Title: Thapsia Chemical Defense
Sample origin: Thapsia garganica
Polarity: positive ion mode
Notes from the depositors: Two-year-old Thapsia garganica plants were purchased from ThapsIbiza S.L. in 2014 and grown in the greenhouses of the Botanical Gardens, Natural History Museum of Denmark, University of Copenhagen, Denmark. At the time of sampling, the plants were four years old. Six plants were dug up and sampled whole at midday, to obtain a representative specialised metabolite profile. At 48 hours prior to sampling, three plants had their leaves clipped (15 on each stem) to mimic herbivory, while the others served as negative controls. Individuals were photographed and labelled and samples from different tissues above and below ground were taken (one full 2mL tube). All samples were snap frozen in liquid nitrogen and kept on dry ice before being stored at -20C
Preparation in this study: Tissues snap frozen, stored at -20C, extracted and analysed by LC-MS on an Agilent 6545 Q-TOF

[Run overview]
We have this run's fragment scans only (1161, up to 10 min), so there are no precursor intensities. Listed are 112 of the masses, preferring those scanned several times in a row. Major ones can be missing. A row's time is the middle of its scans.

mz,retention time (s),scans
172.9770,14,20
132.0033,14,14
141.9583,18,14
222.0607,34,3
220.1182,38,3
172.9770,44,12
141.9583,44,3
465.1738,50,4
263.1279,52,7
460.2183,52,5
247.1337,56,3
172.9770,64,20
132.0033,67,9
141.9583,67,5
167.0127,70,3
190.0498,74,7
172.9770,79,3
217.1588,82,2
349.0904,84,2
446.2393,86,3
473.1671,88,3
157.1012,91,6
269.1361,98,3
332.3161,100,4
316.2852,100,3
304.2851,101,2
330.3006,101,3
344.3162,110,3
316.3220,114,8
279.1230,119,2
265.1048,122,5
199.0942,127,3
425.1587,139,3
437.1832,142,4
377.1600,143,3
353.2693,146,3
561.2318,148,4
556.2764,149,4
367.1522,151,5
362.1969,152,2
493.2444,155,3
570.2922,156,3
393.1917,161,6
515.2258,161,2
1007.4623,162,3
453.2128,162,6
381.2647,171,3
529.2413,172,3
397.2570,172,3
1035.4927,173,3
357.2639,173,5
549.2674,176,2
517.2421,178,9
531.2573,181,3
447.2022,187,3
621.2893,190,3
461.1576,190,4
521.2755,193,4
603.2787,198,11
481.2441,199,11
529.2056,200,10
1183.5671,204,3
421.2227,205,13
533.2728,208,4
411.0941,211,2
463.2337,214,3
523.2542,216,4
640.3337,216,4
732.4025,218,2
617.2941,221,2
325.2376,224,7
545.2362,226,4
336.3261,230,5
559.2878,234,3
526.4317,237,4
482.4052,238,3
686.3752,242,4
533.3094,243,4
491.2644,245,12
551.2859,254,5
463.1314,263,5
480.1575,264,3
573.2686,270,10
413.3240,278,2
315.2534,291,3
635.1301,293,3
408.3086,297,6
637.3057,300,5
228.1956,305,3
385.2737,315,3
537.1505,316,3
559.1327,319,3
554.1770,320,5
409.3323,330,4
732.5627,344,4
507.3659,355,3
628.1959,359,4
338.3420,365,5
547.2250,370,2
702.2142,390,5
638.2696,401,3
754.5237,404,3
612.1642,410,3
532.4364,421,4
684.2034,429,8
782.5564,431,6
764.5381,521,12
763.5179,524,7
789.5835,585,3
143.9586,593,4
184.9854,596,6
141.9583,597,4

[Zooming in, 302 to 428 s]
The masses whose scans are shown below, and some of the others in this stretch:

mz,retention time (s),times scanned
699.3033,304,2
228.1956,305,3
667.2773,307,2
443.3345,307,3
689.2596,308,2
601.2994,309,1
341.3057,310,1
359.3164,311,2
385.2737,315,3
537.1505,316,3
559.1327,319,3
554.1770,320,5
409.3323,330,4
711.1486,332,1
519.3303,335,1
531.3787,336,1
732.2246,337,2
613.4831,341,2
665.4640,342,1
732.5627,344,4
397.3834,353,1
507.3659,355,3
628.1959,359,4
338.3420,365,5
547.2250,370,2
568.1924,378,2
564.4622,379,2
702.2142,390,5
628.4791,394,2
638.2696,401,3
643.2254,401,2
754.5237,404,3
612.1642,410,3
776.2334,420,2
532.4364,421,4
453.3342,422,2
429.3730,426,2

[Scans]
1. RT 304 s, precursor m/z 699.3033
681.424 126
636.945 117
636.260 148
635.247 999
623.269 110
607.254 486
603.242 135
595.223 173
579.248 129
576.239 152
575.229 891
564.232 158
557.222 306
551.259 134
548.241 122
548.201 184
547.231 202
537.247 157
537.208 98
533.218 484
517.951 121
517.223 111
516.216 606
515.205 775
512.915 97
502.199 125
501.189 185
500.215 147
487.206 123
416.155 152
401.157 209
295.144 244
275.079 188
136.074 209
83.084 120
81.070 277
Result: Likely formula C38H42N4O9 ([M+H]+, ion C38H43N4O9+). This scan alone may not settle the call. Estimated probability 0.71.
Possible structures for C38H42N4O9 [M+H]+ (probability):
- COC(=O)CCC1=C(CC(=O)OC)C2=NC1=CC1=NC(=CC3=NC(=CC4=C(O)C(C)(C)C(=C2)N4)C(C)=C3C)C(CC(=O)OC)=C1CCC(=O)OC: 0.10
- COC(=O)CCC1=C(CC(=O)OC)C2=NC1=CC1=NC(=CC3=C(O)C(C)(C)C(=CC4=NC(=C2)C(C)=C4C)N3)C(CC(=O)OC)=C1CCC(=O)OC: 0.09
- COC(=O)CCC1=C(CC(=O)OC)C2=NC1=CC1=NC(=CC3=C(O)C(C)(C)C(=N3)C=c3[nH]c(c(C)c3C)=C2)C(CC(=O)OC)=C1CCC(=O)OC: 0.08
- COC(=O)CCC1=C(CC(=O)OC)C2=NC1=CC1=NC(=CC3=NC(=C(O)C3(C)C)C=c3[nH]c(c(C)c3C)=C2)C(CC(=O)OC)=C1CCC(=O)OC: 0.07
- COC(=O)CCC1=C(CC(=O)OC)c2cc3[nH]c(cc4nc(cc5[nH]c(cc1n2)c(CCC(=O)OC)c5CC(=O)OC)C(=O)C4(C)C)c(C)c3C: 0.06
- other: 0.60
Assigned peaks:
- 635.247 = C36H35N4O7+
- 607.254 = C35H35N4O6+ loss of C3H8O3
- 603.242 = C32H35N4O8+ loss of C6H8O
- 579.248 = C35H35N2O6+ loss of C3H8N2O3
- 576.239 = C36H34NO6+ loss of C2H9N3O3
- 564.232 = C30H34N3O8+ loss of C8H9NO
- 557.222 = C27H33N4O9+ loss of C11H10
- 551.259 = C32H39O8+ loss of C6H4N4O
- 548.201 = C29H30N3O8+ loss of C9H13NO
- 516.216 = C34H30NO4+ loss of C4H13N3O5
- 515.205 = C31H31O7+ loss of C7H12N4O2
- 501.189 = C30H29O7+ loss of C8H14N4O2
- 500.215 = C29H30N3O5+ loss of C9H13NO4
- 295.144 = C18H19N2O2+
- 136.074 = C6H8N4+•
- 83.084 = C6H11+
- 81.070 = C6H9+

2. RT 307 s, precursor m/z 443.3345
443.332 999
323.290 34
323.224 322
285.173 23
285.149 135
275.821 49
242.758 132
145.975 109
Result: Tentative composition C23H48NaO6+. This scan alone may not settle the call.

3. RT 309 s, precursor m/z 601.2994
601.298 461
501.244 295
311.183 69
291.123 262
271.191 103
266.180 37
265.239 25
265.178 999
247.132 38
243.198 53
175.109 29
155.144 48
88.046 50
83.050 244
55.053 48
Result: Likely formula C31H46O10 ([M+Na]+, ion C31H46NaO10+). Estimated probability 0.91.
Possible structures for C31H46O10 [M+Na]+ (probability):
- CC=C(C)C(=O)OC(c1cc(OC)c2c(c1)OCO2)C(C)OC(=O)C(C)(O)C(C)OC(=O)CCCCCCCCC (in silico): 0.22
- other: 0.78
Assigned peaks:
- 601.298 = precursor
- 291.123 = C16H19O5+
- 271.191 = C15H27O4+
- 83.050 = C5H7O+
- 55.053 = C4H7+

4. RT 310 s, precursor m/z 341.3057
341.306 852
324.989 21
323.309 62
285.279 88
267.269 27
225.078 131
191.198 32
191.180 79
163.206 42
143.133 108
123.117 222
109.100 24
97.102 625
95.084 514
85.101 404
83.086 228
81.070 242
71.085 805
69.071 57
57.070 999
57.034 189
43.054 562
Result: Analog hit: MG 14:0 | [M+H-H2O]+ | delta +56.0626 | +C4H8. Ion formula C21H41O3+. The scaffold is a hypothesis.
Assigned peaks:
- 341.306 = precursor
- 285.279 = C18H37O2+ loss of C3H4O
- 267.269 = C18H35O+ loss of C3H6O2
- 123.117 = C9H15+
- 109.100 = C8H13+
- 97.102 = C7H13+
- 95.084 = C7H11+
- 85.101 = C6H13+
- 83.086 = C6H11+
- 81.070 = C6H9+
- 71.085 = C5H11+
- 69.071 = C5H9+
- 57.070 = C4H9+
- 57.034 = C3H5O+

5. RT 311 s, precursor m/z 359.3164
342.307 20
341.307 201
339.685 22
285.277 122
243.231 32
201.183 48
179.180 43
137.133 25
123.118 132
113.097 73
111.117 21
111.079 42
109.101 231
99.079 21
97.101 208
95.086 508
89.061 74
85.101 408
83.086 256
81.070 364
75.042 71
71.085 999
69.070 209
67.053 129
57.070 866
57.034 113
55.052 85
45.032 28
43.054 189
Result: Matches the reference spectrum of MG 18:0: C21H42O4, ion [M+H]+. Compound class: monoacylglycerol.
Assigned peaks:
- 285.277 = C18H37O2+ loss of C3H6O2
- 137.133 = C10H17+
- 123.118 = C9H15+
- 111.117 = C8H15+
- 109.101 = C8H13+
- 99.079 = C6H11O+
- 97.101 = C7H13+
- 95.086 = C7H11+
- 85.101 = C6H13+
- 83.086 = C6H11+
- 81.070 = C6H9+
- 71.085 = C5H11+
- 69.070 = C5H9+
- 67.053 = C5H7+
- 57.070 = C4H9+
- 57.034 = C3H5O+

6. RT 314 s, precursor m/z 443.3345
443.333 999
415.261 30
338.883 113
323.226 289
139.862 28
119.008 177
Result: Tentative composition C23H48NaO6+. This scan alone may not settle the call.

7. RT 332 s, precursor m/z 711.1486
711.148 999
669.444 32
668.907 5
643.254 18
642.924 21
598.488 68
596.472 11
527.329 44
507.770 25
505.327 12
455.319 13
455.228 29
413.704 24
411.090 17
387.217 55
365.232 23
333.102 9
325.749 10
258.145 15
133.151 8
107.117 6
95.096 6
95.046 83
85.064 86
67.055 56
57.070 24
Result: By mass alone: 67.055 C5H7+, 57.070 C4H9+. Formula: undetermined. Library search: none.

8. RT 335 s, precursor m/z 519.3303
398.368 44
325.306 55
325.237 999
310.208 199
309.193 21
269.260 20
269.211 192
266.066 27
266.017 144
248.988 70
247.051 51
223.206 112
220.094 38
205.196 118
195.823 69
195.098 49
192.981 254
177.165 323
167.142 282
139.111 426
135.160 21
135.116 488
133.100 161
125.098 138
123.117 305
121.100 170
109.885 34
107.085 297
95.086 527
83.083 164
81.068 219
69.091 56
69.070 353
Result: Tentative composition C30H47O7+. Estimated probability 0.58.
Assigned peaks:
- 325.237 = C19H33O4+ loss of C11H14O3
- 269.211 = C16H29O3+
- 223.206 = C15H27O+
- 205.196 = C15H25+
- 167.142 = C11H19O+
- 139.111 = C9H15O+
- 135.116 = C10H15+
- 133.100 = C10H13+
- 123.117 = C9H15+
- 121.100 = C9H13+
- 107.085 = C8H11+
- 95.086 = C7H11+
- 81.068 = C6H9+
- 69.070 = C5H9+

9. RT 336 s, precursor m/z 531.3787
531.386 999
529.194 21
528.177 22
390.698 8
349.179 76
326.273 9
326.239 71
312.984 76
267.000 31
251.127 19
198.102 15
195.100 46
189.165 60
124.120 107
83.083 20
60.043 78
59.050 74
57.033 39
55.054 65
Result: By mass alone: 60.043 C2H6NO+, 59.050 C3H7O+, 57.033 C3H5O+, 55.054 C4H7+. Formula: undetermined. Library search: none.

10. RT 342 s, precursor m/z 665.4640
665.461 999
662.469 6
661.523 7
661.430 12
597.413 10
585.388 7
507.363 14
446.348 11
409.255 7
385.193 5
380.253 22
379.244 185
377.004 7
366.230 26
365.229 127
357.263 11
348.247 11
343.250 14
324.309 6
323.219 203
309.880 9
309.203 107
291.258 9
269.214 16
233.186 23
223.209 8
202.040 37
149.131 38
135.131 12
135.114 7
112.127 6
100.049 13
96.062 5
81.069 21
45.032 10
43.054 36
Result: By mass alone: 81.069 C6H9+, 43.054 C3H7+. Formula: undetermined. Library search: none.

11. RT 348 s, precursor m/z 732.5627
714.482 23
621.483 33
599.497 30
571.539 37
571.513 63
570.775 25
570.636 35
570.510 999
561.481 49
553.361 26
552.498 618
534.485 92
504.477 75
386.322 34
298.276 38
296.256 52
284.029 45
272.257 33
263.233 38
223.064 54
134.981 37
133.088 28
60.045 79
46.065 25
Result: Likely formula C40H77NO10 ([M+H]+, ion C40H78NO10+). Estimated probability 0.94. Class: Sphingolipids.
Assigned peaks:
- 570.510 = C34H68NO5+ loss of C6H10O5
- 552.498 = C34H66NO4+ loss of C6H12O6
- 534.485 = C34H64NO3+ loss of C6H14O7
- 504.477 = C33H62NO2+
- 296.256 = C18H34NO2+
- 60.045 = C2H6NO+

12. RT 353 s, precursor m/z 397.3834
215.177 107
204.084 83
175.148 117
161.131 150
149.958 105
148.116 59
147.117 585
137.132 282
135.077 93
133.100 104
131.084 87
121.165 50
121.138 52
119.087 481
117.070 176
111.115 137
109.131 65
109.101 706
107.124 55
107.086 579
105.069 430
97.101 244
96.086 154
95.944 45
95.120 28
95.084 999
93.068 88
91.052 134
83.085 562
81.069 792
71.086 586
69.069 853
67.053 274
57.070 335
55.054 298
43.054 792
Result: Tentative composition C29H49+. Estimated probability 0.54.
Assigned peaks:
- 215.177 = C16H23+ loss of C13H26
- 175.148 = C13H19+
- 161.131 = C12H17+
- 147.117 = C11H15+
- 137.132 = C10H17+
- 133.100 = C10H13+
- 131.084 = C10H11+
- 117.070 = C9H9+
- 109.101 = C8H13+
- 107.086 = C8H11+
- 105.069 = C8H9+
- 97.101 = C7H13+
- 83.085 = C6H11+
- 81.069 = C6H9+
- 71.086 = C5H11+
- 69.069 = C5H9+
- 67.053 = C5H7+
- 57.070 = C4H9+
- 55.054 = C4H7+
- 43.054 = C3H7+

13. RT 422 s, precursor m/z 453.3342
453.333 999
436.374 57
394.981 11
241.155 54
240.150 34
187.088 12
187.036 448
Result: Tentative composition C28H46NaO3+. Another ion of the same compound would help confirm this. Estimated probability 0.79.
Assigned peaks:
- 453.333 = precursor
- 241.155 = C15H22NaO+
- 187.036 = C9H8NaO3+

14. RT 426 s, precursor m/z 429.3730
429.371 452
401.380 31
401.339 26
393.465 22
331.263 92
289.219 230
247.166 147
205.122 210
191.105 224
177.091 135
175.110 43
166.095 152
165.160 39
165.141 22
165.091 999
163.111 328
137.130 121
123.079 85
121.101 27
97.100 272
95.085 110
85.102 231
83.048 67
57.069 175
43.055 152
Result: Likely formula C29H48O2 ([M+H]+, ion C29H49O2+). Estimated probability 0.91. Class: Prenol lipids.
Assigned peaks:
- 429.371 = precursor
- 331.263 = C22H35O2+ loss of C7H14
- 205.122 = C13H17O2+
- 191.105 = C12H15O2+
- 177.091 = C11H13O2+
- 175.110 = C12H15O+
- 165.091 = C10H13O2+
- 163.111 = C11H15O+
- 123.079 = C8H11O+
- 95.085 = C7H11+
- 85.102 = C6H13+
- 83.048 = C5H7O+
- 57.069 = C4H9+
- 43.055 = C3H7+

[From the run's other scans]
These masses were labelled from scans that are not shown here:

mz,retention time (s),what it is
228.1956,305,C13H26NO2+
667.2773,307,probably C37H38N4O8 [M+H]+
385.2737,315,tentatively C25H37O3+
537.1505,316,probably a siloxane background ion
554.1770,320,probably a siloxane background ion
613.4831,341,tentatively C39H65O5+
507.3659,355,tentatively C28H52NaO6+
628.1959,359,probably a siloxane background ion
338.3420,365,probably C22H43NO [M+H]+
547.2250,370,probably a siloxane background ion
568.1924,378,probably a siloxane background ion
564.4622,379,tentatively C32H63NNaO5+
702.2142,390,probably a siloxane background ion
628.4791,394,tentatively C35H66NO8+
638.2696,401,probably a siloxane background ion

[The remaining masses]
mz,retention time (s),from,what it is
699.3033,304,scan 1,probably C38H42N4O9 [M+H]+
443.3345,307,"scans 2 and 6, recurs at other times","tentatively C23H48NaO6+ (perhaps background, or a peak's tail)"
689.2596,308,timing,probably [M+Na]+ of the molecule that gives 667.2773 (C37H38N4O8)
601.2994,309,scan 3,probably C31H46O10 [M+Na]+
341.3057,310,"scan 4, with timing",probably [M+H-H2O]+ of the molecule that gives 359.3164 (putatively MG 18:0)
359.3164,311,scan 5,"putatively MG 18:0, C21H42O4 [M+H]+"
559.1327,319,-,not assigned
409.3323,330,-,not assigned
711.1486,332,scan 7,not assigned
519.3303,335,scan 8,tentatively C30H47O7+
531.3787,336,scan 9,not assigned
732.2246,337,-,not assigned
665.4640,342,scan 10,not assigned
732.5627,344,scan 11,probably C40H77NO10 [M+H]+
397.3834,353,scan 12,tentatively C29H49+
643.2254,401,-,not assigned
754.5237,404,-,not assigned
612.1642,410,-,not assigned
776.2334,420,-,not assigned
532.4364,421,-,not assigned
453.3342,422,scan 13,tentatively C28H46NaO3+
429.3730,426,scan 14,probably C29H48O2 [M+H]+

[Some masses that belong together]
- At 307 s, 2 masses probably come from one molecule, C37H38N4O8: 667.2773 [M+H]+ and 689.2596 [M+Na]+.
- At 311 s, 2 masses probably come from one molecule, putatively MG 18:0 (C21H42O4): 359.3164 [M+H]+ and 341.3057 [M+H-H2O]+.